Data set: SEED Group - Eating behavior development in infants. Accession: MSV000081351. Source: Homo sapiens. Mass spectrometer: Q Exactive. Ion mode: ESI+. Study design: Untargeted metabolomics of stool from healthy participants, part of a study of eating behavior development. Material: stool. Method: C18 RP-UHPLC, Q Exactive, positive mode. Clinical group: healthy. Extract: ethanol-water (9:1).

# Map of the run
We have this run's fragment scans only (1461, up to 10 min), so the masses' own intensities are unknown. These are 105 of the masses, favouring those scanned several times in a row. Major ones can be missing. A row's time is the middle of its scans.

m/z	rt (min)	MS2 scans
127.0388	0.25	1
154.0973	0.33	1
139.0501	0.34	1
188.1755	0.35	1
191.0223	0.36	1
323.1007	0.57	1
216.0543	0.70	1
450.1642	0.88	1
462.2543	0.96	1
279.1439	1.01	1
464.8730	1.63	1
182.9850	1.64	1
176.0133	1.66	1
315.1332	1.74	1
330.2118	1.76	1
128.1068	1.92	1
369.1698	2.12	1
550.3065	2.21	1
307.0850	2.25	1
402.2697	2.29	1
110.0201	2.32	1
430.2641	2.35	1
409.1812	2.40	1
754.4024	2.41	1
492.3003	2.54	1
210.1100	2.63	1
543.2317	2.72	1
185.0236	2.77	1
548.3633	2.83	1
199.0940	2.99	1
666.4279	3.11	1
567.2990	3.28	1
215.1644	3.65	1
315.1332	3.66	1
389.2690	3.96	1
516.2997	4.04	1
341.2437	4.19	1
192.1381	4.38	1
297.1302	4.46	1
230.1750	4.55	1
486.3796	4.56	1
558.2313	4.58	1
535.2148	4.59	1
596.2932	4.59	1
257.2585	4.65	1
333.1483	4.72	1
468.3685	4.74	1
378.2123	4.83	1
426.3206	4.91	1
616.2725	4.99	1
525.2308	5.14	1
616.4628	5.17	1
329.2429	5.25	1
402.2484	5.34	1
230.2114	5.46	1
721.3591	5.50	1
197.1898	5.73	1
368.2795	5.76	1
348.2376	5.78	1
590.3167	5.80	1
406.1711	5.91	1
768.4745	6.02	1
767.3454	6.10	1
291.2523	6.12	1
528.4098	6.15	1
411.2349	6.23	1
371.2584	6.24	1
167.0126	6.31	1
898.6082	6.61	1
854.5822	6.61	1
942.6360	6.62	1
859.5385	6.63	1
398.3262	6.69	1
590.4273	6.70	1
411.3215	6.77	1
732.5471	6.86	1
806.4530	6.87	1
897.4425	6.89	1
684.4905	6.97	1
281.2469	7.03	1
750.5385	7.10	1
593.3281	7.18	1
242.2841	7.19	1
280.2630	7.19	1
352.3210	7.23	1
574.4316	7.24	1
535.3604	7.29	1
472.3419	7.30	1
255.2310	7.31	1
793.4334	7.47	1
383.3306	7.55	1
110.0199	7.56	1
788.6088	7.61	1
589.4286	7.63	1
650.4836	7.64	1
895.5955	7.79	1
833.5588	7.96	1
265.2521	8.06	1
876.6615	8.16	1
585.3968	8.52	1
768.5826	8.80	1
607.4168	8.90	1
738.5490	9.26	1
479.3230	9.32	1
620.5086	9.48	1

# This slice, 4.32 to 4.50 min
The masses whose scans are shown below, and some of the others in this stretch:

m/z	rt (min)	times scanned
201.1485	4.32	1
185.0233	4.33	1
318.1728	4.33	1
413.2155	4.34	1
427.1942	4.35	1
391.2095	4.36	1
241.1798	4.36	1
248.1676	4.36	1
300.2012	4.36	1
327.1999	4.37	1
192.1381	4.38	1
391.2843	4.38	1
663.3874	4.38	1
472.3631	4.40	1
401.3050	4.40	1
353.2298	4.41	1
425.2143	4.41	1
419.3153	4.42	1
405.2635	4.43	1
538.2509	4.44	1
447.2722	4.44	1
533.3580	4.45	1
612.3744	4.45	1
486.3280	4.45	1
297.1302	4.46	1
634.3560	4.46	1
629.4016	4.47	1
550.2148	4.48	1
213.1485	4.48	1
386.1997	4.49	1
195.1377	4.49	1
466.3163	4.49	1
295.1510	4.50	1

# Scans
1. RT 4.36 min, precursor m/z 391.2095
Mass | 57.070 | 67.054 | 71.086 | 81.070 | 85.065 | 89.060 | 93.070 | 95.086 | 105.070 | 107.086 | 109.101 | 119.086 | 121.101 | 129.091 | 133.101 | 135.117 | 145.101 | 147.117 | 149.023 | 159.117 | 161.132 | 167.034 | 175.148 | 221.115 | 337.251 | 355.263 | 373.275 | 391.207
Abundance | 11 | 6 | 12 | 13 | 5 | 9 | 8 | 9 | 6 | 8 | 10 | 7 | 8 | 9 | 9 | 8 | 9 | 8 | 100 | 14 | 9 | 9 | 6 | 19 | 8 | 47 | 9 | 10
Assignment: Ion C20H32NaO6+, likely [M+Na]+ of C20H32O6; structure open.
Peak assignments:
57.070: C4H9+
67.054: C5H7+
71.086: C5H11+
81.070: C6H9+
85.065: C5H9O+
89.060: C4H9O2+
93.070: C7H9+
95.086: C7H11+
105.070: C8H9+
107.086: C8H11+
109.101: C8H13+
119.086: C9H11+
121.101: C9H13+
129.091: C7H13O2+
135.117: C10H15+
145.101: C11H13+
147.117: C11H15+
149.023: C8H5O3+
159.117: C12H15+
161.132: C12H17+
167.034: C8H7O4+
175.148: C13H19+
221.115: C11H18NaO3+
391.207: precursor

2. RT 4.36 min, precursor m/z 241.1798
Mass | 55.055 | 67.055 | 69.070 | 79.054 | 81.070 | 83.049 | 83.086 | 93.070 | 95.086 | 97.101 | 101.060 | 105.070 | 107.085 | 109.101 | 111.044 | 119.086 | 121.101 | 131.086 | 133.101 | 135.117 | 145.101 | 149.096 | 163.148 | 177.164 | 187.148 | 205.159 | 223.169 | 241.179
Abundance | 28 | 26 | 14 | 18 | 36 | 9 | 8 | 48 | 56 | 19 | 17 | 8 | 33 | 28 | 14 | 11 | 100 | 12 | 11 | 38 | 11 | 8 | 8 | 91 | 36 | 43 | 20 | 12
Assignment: Ion formula C14H25O3+; adduct and structure open.
Peak assignments:
55.055: C4H7+
67.055: C5H7+
69.070: C5H9+
79.054: C6H7+
81.070: C6H9+
83.049: C5H7O+
83.086: C6H11+
93.070: C7H9+
95.086: C7H11+
97.101: C7H13+
101.060: C5H9O2+
105.070: C8H9+
107.085: C8H11+
109.101: C8H13+
111.044: C6H7O2+
119.086: C9H11+
121.101: C9H13+
131.086: C10H11+
135.117: C10H15+
145.101: C11H13+
163.148: C12H19+
177.164: C13H21+
187.148: C14H19+
205.159: C14H21O+
223.169: C14H23O2+
241.179: precursor

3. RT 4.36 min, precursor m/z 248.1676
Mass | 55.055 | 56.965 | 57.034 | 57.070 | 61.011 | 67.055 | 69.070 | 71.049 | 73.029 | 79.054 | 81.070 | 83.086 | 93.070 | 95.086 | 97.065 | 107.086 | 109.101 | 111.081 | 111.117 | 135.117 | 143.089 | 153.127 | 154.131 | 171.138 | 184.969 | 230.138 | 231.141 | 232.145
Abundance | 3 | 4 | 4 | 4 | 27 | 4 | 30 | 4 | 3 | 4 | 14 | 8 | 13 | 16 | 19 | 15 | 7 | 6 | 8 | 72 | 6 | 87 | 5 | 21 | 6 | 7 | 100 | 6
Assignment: Ion formula C12H26NO2S+; adduct and structure open.
Peak assignments:
57.070: C4H9+
61.011: C2H5S+
69.070: C5H9+
71.049: C4H7O+
81.070: C6H9+
83.086: C6H11+
93.070: C7H9+
95.086: C7H11+
97.065: C6H9O+
107.086: C8H11+
109.101: C8H13+
111.081: C7H11O+
111.117: C8H15+
135.117: C10H15+
143.089: C8H15S+
153.127: C10H17O+
171.138: C10H19O2+
231.141: C12H23O2S+

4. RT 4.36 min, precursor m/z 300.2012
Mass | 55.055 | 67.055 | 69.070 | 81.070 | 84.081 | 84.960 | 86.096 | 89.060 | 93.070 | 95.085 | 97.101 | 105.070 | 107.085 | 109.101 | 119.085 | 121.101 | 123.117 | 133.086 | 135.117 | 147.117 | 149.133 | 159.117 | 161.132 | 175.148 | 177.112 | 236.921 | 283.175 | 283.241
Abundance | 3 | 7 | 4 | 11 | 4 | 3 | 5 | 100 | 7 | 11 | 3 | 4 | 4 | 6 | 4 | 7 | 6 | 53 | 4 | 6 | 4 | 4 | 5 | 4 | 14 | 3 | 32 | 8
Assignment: Likely Hexaethylene glycol, OCCOCCOCCOCCOCCOCCO (C12H26O7, [M+NH4]+). Likely class: Organooxygen compounds.
Peak assignments:
67.055: C5H7+
69.070: C5H9+
81.070: C6H9+
89.060: C4H9O2+ (piece *CCOCCO)
93.070: C7H9+
95.085: C7H11+
105.070: C8H9+
107.085: C8H11+
109.101: C8H13+
121.101: C9H13+
123.117: C9H15+
135.117: C10H15+
147.117: C11H15+
283.175: C12H27O7+
Possible structures for C12H26O7 [M+NH4]+ (probability):
0.87 Hexaethylene glycol, OCCOCCOCCOCCOCCOCCO
0.13 something else

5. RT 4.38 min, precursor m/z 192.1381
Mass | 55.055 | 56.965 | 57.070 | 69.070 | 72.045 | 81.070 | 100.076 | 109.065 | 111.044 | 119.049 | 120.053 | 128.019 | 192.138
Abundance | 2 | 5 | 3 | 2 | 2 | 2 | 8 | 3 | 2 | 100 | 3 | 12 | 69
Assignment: Ion formula C12H18NO+; adduct and structure open. Likely class: Benzene and substituted derivatives.
Peak assignments:
100.076: C5H10NO+
119.049: C8H7O+
192.138: precursor

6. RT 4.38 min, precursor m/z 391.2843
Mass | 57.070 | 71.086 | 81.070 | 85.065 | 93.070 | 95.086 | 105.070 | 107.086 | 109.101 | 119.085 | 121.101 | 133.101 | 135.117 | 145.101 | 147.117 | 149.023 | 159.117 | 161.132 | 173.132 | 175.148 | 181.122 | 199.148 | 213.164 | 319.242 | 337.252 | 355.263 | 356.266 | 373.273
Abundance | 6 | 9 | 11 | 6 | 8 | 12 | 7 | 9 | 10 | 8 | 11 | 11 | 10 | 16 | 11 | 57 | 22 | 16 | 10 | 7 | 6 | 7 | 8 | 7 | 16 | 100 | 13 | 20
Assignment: Ion formula C24H39O4+; adduct and structure open.
Peak assignments:
57.070: C4H9+
71.086: C5H11+
81.070: C6H9+
85.065: C5H9O+
93.070: C7H9+
95.086: C7H11+
105.070: C8H9+
107.086: C8H11+
109.101: C8H13+
119.085: C9H11+
121.101: C9H13+
135.117: C10H15+
145.101: C11H13+
147.117: C11H15+
149.023: C8H5O3+
159.117: C12H15+
161.132: C12H17+
173.132: C13H17+
175.148: C13H19+
181.122: C11H17O2+
199.148: C15H19+
213.164: C16H21+
319.242: C24H31+
337.252: C24H33O+
355.263: C24H35O2+
373.273: C24H37O3+

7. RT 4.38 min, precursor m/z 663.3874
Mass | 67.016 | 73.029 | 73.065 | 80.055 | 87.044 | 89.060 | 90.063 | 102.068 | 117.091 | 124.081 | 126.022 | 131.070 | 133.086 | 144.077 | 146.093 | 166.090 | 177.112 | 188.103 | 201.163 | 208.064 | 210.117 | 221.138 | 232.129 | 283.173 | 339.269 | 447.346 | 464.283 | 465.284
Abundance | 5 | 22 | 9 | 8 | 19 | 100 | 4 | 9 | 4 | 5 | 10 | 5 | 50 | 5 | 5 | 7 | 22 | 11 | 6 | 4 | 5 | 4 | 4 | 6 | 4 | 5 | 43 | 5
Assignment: Small ions: 144.077 C5H10N3O2+, 89.060 C4H9O2+, 87.044 C4H7O2+, 73.065 C4H9O+, 73.029 C3H5O2+. Commonly read as 89.060 (polyethylene glycol unit), though other structures fit. Formula: undetermined. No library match.

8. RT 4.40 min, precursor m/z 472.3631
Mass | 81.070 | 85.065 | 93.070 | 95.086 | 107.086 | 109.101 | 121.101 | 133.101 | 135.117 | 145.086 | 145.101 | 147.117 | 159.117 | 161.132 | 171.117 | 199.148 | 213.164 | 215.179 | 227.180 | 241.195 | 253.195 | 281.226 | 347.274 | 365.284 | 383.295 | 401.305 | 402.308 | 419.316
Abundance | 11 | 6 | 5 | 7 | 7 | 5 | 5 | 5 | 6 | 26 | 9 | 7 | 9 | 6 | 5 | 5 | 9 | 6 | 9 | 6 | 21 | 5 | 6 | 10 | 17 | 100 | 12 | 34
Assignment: Ion C26H50NO6+, likely [M+NH4]+ of C26H46O6; structure open. Likely class: Steroids and steroid derivatives.
Peak assignments:
81.070: C6H9+
85.065: C5H9O+
93.070: C7H9+
95.086: C7H11+
107.086: C8H11+
109.101: C8H13+
121.101: C9H13+
135.117: C10H15+
145.086: C7H13O3+
145.101: C11H13+
147.117: C11H15+
159.117: C12H15+
161.132: C12H17+
171.117: C13H15+
199.148: C15H19+
213.164: C16H21+
215.179: C16H23+
227.180: C17H23+
241.195: C18H25+
253.195: C19H25+
383.295: C26H39O2+
401.305: C26H41O3+
419.316: C26H43O4+
Possible structures for C26H46O6 [M+NH4]+ (probability):
0.44 27-Norcholestanehexol, CC(CCC(O)C(O)CO)C1CCC2C3C(O)CC4CC(O)CCC4(C)C3CC(O)C12C
0.56 something else

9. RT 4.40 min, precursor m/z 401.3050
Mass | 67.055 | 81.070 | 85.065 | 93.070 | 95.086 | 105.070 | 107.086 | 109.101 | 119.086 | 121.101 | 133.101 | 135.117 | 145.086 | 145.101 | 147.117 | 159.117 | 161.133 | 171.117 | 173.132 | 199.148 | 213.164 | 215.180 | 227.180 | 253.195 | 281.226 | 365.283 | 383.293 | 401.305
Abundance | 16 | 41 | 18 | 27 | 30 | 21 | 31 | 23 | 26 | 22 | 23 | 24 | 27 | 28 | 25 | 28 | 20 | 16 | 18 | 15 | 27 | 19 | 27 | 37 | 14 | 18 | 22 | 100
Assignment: Ion formula C26H41O3+; adduct and structure open. Likely class: Steroids and steroid derivatives.
Peak assignments:
67.055: C5H7+
81.070: C6H9+
85.065: C5H9O+
93.070: C7H9+
95.086: C7H11+
105.070: C8H9+
107.086: C8H11+
109.101: C8H13+
119.086: C9H11+
121.101: C9H13+
135.117: C10H15+
145.086: C7H13O3+
145.101: C11H13+
147.117: C11H15+
159.117: C12H15+
161.133: C12H17+
171.117: C13H15+
173.132: C13H17+
199.148: C15H19+
213.164: C16H21+
215.180: C16H23+
227.180: C17H23+
253.195: C19H25+
281.226: C21H29+
365.283: C26H37O+
383.293: C26H39O2+
401.305: precursor

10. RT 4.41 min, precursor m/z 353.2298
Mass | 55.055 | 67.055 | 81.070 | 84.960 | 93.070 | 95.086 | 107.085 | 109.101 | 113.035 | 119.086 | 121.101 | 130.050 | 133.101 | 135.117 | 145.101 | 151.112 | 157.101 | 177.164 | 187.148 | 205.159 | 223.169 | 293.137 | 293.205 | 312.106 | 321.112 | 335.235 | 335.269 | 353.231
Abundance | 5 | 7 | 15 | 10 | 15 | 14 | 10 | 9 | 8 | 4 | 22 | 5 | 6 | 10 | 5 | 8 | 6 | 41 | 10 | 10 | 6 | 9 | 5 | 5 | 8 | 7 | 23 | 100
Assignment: Ion formula C18H34NaO5+; adduct and structure open. This scan alone may not settle the call.
Peak assignments:
55.055: C4H7+
67.055: C5H7+
81.070: C6H9+
93.070: C7H9+
95.086: C7H11+
107.085: C8H11+
109.101: C8H13+
119.086: C9H11+
121.101: C9H13+
135.117: C10H15+
145.101: C11H13+
151.112: C10H15O+
157.101: C12H13+
177.164: C13H21+
187.148: C14H19+
223.169: C14H23O2+
353.231: precursor

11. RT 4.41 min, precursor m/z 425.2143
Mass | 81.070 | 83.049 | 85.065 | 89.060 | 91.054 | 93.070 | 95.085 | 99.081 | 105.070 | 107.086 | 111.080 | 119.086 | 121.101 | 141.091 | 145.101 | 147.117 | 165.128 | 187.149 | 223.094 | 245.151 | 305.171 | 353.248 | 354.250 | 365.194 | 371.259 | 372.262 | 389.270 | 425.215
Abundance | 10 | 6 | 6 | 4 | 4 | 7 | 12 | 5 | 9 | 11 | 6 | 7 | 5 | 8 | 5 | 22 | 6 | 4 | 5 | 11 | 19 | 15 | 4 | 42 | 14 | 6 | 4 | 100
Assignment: Ion C20H34NaO8+, likely [M+Na]+ of C20H34O8; structure open.
Peak assignments:
81.070: C6H9+
83.049: C5H7O+
85.065: C5H9O+
89.060: C4H9O2+
91.054: C7H7+
93.070: C7H9+
95.085: C7H11+
99.081: C6H11O+
105.070: C8H9+
107.086: C8H11+
111.080: C7H11O+
119.086: C9H11+
121.101: C9H13+
141.091: C8H13O2+
145.101: C11H13+
147.117: C11H15+
165.128: C11H17O+
187.149: C14H19+
223.094: C10H16NaO4+
245.151: C14H22NaO2+
305.171: C16H26NaO4+
365.194: C18H30NaO6+
425.215: precursor

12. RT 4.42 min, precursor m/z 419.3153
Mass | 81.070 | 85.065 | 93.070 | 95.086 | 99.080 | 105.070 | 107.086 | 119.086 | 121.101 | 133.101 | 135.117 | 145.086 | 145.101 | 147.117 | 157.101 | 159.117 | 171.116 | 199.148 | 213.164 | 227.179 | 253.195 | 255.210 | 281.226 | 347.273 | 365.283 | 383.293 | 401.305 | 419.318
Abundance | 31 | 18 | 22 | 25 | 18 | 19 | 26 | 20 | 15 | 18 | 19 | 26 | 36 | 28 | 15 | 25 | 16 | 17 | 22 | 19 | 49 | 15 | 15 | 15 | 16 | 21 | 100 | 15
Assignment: Appears at about the same time as scan 8, and together they fit one molecule, C26H46O6, as [M+NH4]+ there and [M+H-2H2O]+ here. So this ion is probably C26H43O4+.
Peak assignments:
95.086: C7H11+
105.070: C8H9+
107.086: C8H11+
119.086: C9H11+
121.101: C9H13+
135.117: C10H15+
145.101: C11H13+
147.117: C11H15+
157.101: C12H13+
159.117: C12H15+
171.116: C13H15+
199.148: C15H19+
213.164: C16H21+
227.179: C17H23+
255.210: C19H27+
365.283: C26H37O+
383.293: C26H39O2+
401.305: C26H41O3+
419.318: precursor

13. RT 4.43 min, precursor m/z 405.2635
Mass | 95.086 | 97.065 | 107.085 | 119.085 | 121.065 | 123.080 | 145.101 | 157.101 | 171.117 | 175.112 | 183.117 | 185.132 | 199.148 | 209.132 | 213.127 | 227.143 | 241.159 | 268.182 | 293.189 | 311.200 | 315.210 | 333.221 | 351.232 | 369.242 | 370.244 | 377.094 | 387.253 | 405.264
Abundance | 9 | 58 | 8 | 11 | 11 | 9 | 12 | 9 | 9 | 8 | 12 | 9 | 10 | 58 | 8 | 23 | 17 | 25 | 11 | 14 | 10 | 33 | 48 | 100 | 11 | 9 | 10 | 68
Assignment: [M+H]+ of C24H36O5; a weak lead is 7alpha,12alpha-dihydroxy-3-oxochol-4-en-24-oate, CC(CCC(=O)O)C1CCC2C3C(O)CC4=CC(=O)CCC4(C)C3CC(O)C12C or something close to it. Likely class: Steroids and steroid derivatives.
Peak assignments:
95.086: C7H11+
97.065: C6H9O+
107.085: C8H11+
119.085: C9H11+
121.065: C8H9O+
123.080: C8H11O+
145.101: C11H13+
157.101: C12H13+
171.117: C13H15+
175.112: C12H15O+
183.117: C14H15+
185.132: C14H17+
199.148: C15H19+
209.132: C16H17+
213.127: C15H17O+
227.143: C16H19O+
241.159: C17H21O+
268.182: C19H24O+•
293.189: C21H25O+
311.200: C21H27O2+
315.210: C24H27+
333.221: C24H29O+
351.232: C24H31O2+
369.242: C24H33O3+
387.253: C24H35O4+
405.264: precursor
Possible structures for C24H36O5 [M+H]+ (probability):
0.36 7alpha,12alpha-dihydroxy-3-oxochol-4-en-24-oate, CC(CCC(=O)O)C1CCC2C3C(O)CC4=CC(=O)CCC4(C)C3CC(O)C12C
0.12 3alpha,12alpha-Dihydroxy-6-oxo-5beta-chol-7-en-24-oic Acid, CC(CCC(=O)O)C1CCC2C3=CC(=O)C4CC(O)CCC4(C)C3CC(O)C21C
0.52 something else

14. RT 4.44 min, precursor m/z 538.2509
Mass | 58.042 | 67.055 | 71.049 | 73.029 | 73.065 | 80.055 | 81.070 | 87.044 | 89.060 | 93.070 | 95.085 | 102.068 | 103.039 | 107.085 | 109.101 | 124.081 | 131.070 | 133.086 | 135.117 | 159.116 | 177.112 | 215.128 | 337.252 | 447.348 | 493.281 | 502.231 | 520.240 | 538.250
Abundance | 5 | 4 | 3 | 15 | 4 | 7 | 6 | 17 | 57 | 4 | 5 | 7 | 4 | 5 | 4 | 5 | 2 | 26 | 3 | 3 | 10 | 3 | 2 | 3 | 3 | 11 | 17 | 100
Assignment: Mass differences fit H2O to 520.240, 2 H2O to 502.231. Small ions: 159.116 C12H15+, 135.117 C10H15+, 109.101 C8H13+, 107.085 C8H11+, 103.039 C4H7O3+, 95.085 C7H11+, 93.070 C7H9+, 89.060 C4H9O2+, 87.044 C4H7O2+, 81.070 C6H9+, 73.065 C4H9O+, 73.029 C3H5O2+, 71.049 C4H7O+, 67.055 C5H7+. Commonly read as 89.060 (polyethylene glycol unit), though other structures fit. Formula: undetermined. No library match.

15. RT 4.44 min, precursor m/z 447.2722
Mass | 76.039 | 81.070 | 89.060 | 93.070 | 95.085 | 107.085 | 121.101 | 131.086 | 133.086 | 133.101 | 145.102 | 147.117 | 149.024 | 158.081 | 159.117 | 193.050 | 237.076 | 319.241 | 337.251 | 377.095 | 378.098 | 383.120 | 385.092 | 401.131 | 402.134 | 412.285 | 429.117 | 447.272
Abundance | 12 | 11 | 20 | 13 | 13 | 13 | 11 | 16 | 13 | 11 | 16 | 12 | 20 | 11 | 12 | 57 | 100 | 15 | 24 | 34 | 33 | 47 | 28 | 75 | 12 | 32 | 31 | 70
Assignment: Ion C24H40NaO6+, likely [M+Na]+ of C24H40O6; structure open. This scan alone may not settle the call.
Peak assignments:
81.070: C6H9+
93.070: C7H9+
95.085: C7H11+
107.085: C8H11+
121.101: C9H13+
131.086: C10H11+
145.102: C11H13+
147.117: C11H15+
149.024: C8H5O3+
159.117: C12H15+
193.050: C10H9O4+
237.076: C12H13O5+
337.251: C22H34NaO+
447.272: precursor

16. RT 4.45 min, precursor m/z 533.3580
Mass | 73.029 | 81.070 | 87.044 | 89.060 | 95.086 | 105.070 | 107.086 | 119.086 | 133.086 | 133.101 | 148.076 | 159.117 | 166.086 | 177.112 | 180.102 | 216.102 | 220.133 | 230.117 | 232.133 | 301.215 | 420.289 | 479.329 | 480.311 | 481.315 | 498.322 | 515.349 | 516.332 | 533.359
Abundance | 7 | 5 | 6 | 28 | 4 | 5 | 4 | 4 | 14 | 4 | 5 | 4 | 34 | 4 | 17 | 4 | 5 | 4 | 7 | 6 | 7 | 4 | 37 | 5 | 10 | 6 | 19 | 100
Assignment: Ion formula C30H49N2O6+; adduct and structure open.
Peak assignments:
73.029: C3H5O2+
81.070: C6H9+
87.044: C4H7O2+
95.086: C7H11+
105.070: C8H9+
107.086: C8H11+
119.086: C9H11+
148.076: C9H10NO+
159.117: C12H15+
166.086: C9H12NO2+
180.102: C10H14NO2+
216.102: C13H14NO2+
220.133: C13H18NO2+
230.117: C14H16NO2+
232.133: C14H18NO2+
301.215: C20H29O2+
420.289: C28H38NO2+
479.329: C30H43N2O3+
480.311: C30H42NO4+
498.322: C30H44NO5+
515.349: C30H47N2O5+
516.332: C30H46NO6+
533.359: precursor

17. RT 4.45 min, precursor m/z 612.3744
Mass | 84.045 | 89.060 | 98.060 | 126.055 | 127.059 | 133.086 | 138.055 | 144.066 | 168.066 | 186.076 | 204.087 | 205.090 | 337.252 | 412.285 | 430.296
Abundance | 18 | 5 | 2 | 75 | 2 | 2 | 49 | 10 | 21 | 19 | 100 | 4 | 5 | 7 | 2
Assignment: Ion C32H54NO10+, likely [M+H]+ of C32H53NO10; structure open. Likely class: Steroids and steroid derivatives.
Peak assignments:
84.045: C4H6NO+
89.060: C4H9O2+
126.055: C6H8NO2+
138.055: C7H8NO2+
144.066: C6H10NO3+
168.066: C8H10NO3+
186.076: C8H12NO4+
204.087: C8H14NO5+
Possible structures for C32H53NO10 [M+H]+ (probability):
0.17 CC(=O)NC1C(OC2CCC3(C)C(C2)C(O)C(O)C2C4CCC(C(C)CCC(=O)O)C4(C)CCC23)OC(CO)C(O)C1O
0.11 CC(=O)NC1C(OC2CCC3(C)C(C2)CC(O)C2C3CC(O)C3(C)C(C(C)CCC(=O)O)CCC23)OC(CO)C(O)C1O
0.06 CC(=O)NC1C(OC2C(O)C3C4CCC(C(C)CCC(=O)O)C4(C)CCC3C3(C)CCC(O)CC23)OC(CO)C(O)C1O (in silico)
0.66 something else

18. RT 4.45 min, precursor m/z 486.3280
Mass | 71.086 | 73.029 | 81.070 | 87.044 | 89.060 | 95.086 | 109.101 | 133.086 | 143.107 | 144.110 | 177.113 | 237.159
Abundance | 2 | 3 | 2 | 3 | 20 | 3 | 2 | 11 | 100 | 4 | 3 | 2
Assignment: Tentatively CCCCCC(=O)OCCOCCOCCOCCOCCOCCOCCOCCO (C22H44O10, [M+NH4]+).
Peak assignments:
89.060: C4H9O2+
143.107: C8H15O2+
Possible structures for C22H44O10 [M+NH4]+ (probability):
0.53 CCCCCC(=O)OCCOCCOCCOCCOCCOCCOCCOCCO
0.47 something else

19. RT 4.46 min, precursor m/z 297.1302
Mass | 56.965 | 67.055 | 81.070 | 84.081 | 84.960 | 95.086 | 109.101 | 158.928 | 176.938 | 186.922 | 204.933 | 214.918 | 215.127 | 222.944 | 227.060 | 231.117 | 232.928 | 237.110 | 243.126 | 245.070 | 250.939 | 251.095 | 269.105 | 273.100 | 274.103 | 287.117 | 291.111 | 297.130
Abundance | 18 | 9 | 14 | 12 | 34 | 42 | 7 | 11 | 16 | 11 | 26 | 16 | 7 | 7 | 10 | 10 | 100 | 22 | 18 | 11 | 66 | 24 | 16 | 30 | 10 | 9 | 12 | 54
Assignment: Mass differences fit C2H4O2 to 237.110. Small ions: 109.101 C8H13+, 95.086 C7H11+, 84.081 C5H10N+, 81.070 C6H9+, 67.055 C5H7+. Formula: undetermined. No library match.

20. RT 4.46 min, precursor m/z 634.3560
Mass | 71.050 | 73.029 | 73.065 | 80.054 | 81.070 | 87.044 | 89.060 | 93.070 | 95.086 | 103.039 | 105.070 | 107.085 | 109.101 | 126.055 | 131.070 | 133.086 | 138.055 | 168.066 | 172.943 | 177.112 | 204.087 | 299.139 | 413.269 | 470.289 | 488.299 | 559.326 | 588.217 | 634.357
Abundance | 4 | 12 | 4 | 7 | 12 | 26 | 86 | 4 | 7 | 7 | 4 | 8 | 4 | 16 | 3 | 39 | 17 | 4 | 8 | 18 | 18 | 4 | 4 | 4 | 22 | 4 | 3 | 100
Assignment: Elutes with scan 17, and the two masses fit one molecule, C32H53NO10, as [M+H]+ there and [M+Na]+ here. The ion is then C32H53NNaO10+.
Peak assignments:
71.050: C4H7O+
73.029: C3H5O2+
73.065: C4H9O+
81.070: C6H9+
87.044: C4H7O2+
89.060: C4H9O2+
93.070: C7H9+
95.086: C7H11+
103.039: C4H7O3+
105.070: C8H9+
107.085: C8H11+
109.101: C8H13+
126.055: C6H8NO2+
138.055: C7H8NO2+
168.066: C8H10NO3+
177.112: C8H17O4+
204.087: C8H14NO5+
413.269: C26H37O4+
470.289: C26H41NNaO5+
488.299: C26H43NNaO6+
634.357: precursor

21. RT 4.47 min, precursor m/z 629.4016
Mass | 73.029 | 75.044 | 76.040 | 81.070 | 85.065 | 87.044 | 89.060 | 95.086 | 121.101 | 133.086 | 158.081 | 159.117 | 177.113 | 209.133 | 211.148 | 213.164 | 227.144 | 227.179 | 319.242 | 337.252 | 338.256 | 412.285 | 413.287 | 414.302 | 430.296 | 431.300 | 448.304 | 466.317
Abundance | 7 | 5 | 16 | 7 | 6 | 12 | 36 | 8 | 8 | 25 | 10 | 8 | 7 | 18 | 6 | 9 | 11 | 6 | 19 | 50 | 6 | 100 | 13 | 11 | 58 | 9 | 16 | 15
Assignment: Small ions: 159.117 C12H15+, 158.081 C7H12NO3+, 121.101 C9H13+, 95.086 C7H11+, 89.060 C4H9O2+, 87.044 C4H7O2+, 85.065 C5H9O+, 81.070 C6H9+, 76.040 C2H6NO2+, 75.044 C3H7O2+, 73.029 C3H5O2+. Commonly read as 89.060 (polyethylene glycol unit), though other structures fit. Formula: undetermined. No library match.

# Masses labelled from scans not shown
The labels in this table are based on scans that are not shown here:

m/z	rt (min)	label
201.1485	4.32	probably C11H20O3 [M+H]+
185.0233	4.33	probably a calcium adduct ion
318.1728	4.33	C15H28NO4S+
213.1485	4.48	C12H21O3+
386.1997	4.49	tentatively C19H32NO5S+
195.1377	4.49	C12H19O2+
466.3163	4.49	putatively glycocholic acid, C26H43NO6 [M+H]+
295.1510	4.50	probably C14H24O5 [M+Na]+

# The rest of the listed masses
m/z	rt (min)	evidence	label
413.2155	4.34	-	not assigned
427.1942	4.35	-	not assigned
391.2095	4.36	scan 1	probably C20H32O6 [M+Na]+
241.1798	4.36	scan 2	C14H25O3+
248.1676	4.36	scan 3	C12H26NO2S+
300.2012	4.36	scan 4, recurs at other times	likely Hexaethylene glycol, C12H26O7 [M+NH4]+, usually a lab contaminant (perhaps background, or a peak's tail)
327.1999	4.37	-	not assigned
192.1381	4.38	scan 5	C12H18NO+
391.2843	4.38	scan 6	C24H39O4+
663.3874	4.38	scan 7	not assigned
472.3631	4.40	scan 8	probably C26H46O6 [M+NH4]+
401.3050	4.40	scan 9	C26H41O3+
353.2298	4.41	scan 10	probably C18H34NaO5+
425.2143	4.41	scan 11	probably C20H34O8 [M+Na]+
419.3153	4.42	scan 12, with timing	probably [M+H-2H2O]+ of the molecule that gives 472.3631 (C26H46O6)
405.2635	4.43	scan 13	tentatively 7alpha,12alpha-dihydroxy-3-oxochol-4-en-24-oate or an isomer, C24H36O5 [M+H]+
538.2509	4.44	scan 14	not assigned
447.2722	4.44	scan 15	probably C24H40O6 [M+Na]+
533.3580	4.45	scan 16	C30H49N2O6+
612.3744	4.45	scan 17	probably C32H53NO10 [M+H]+
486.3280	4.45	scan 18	tentatively CCCCCC(=O)OCCOCCOCCOCCOCCOCCOCCOCCO, C22H44O10 [M+NH4]+, usually a lab contaminant
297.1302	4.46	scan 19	not assigned
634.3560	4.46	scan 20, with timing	probably [M+Na]+ of the molecule that gives 612.3744 (C32H53NO10)
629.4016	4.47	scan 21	not assigned
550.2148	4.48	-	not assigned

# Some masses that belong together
- At 4.40 min, 2 masses probably come from one molecule, C26H46O6: 472.3631 [M+NH4]+ and 419.3153 [M+H-2H2O]+.
- At 4.45 min, 2 masses probably come from one molecule, C32H53NO10: 612.3744 [M+H]+ and 634.3560 [M+Na]+.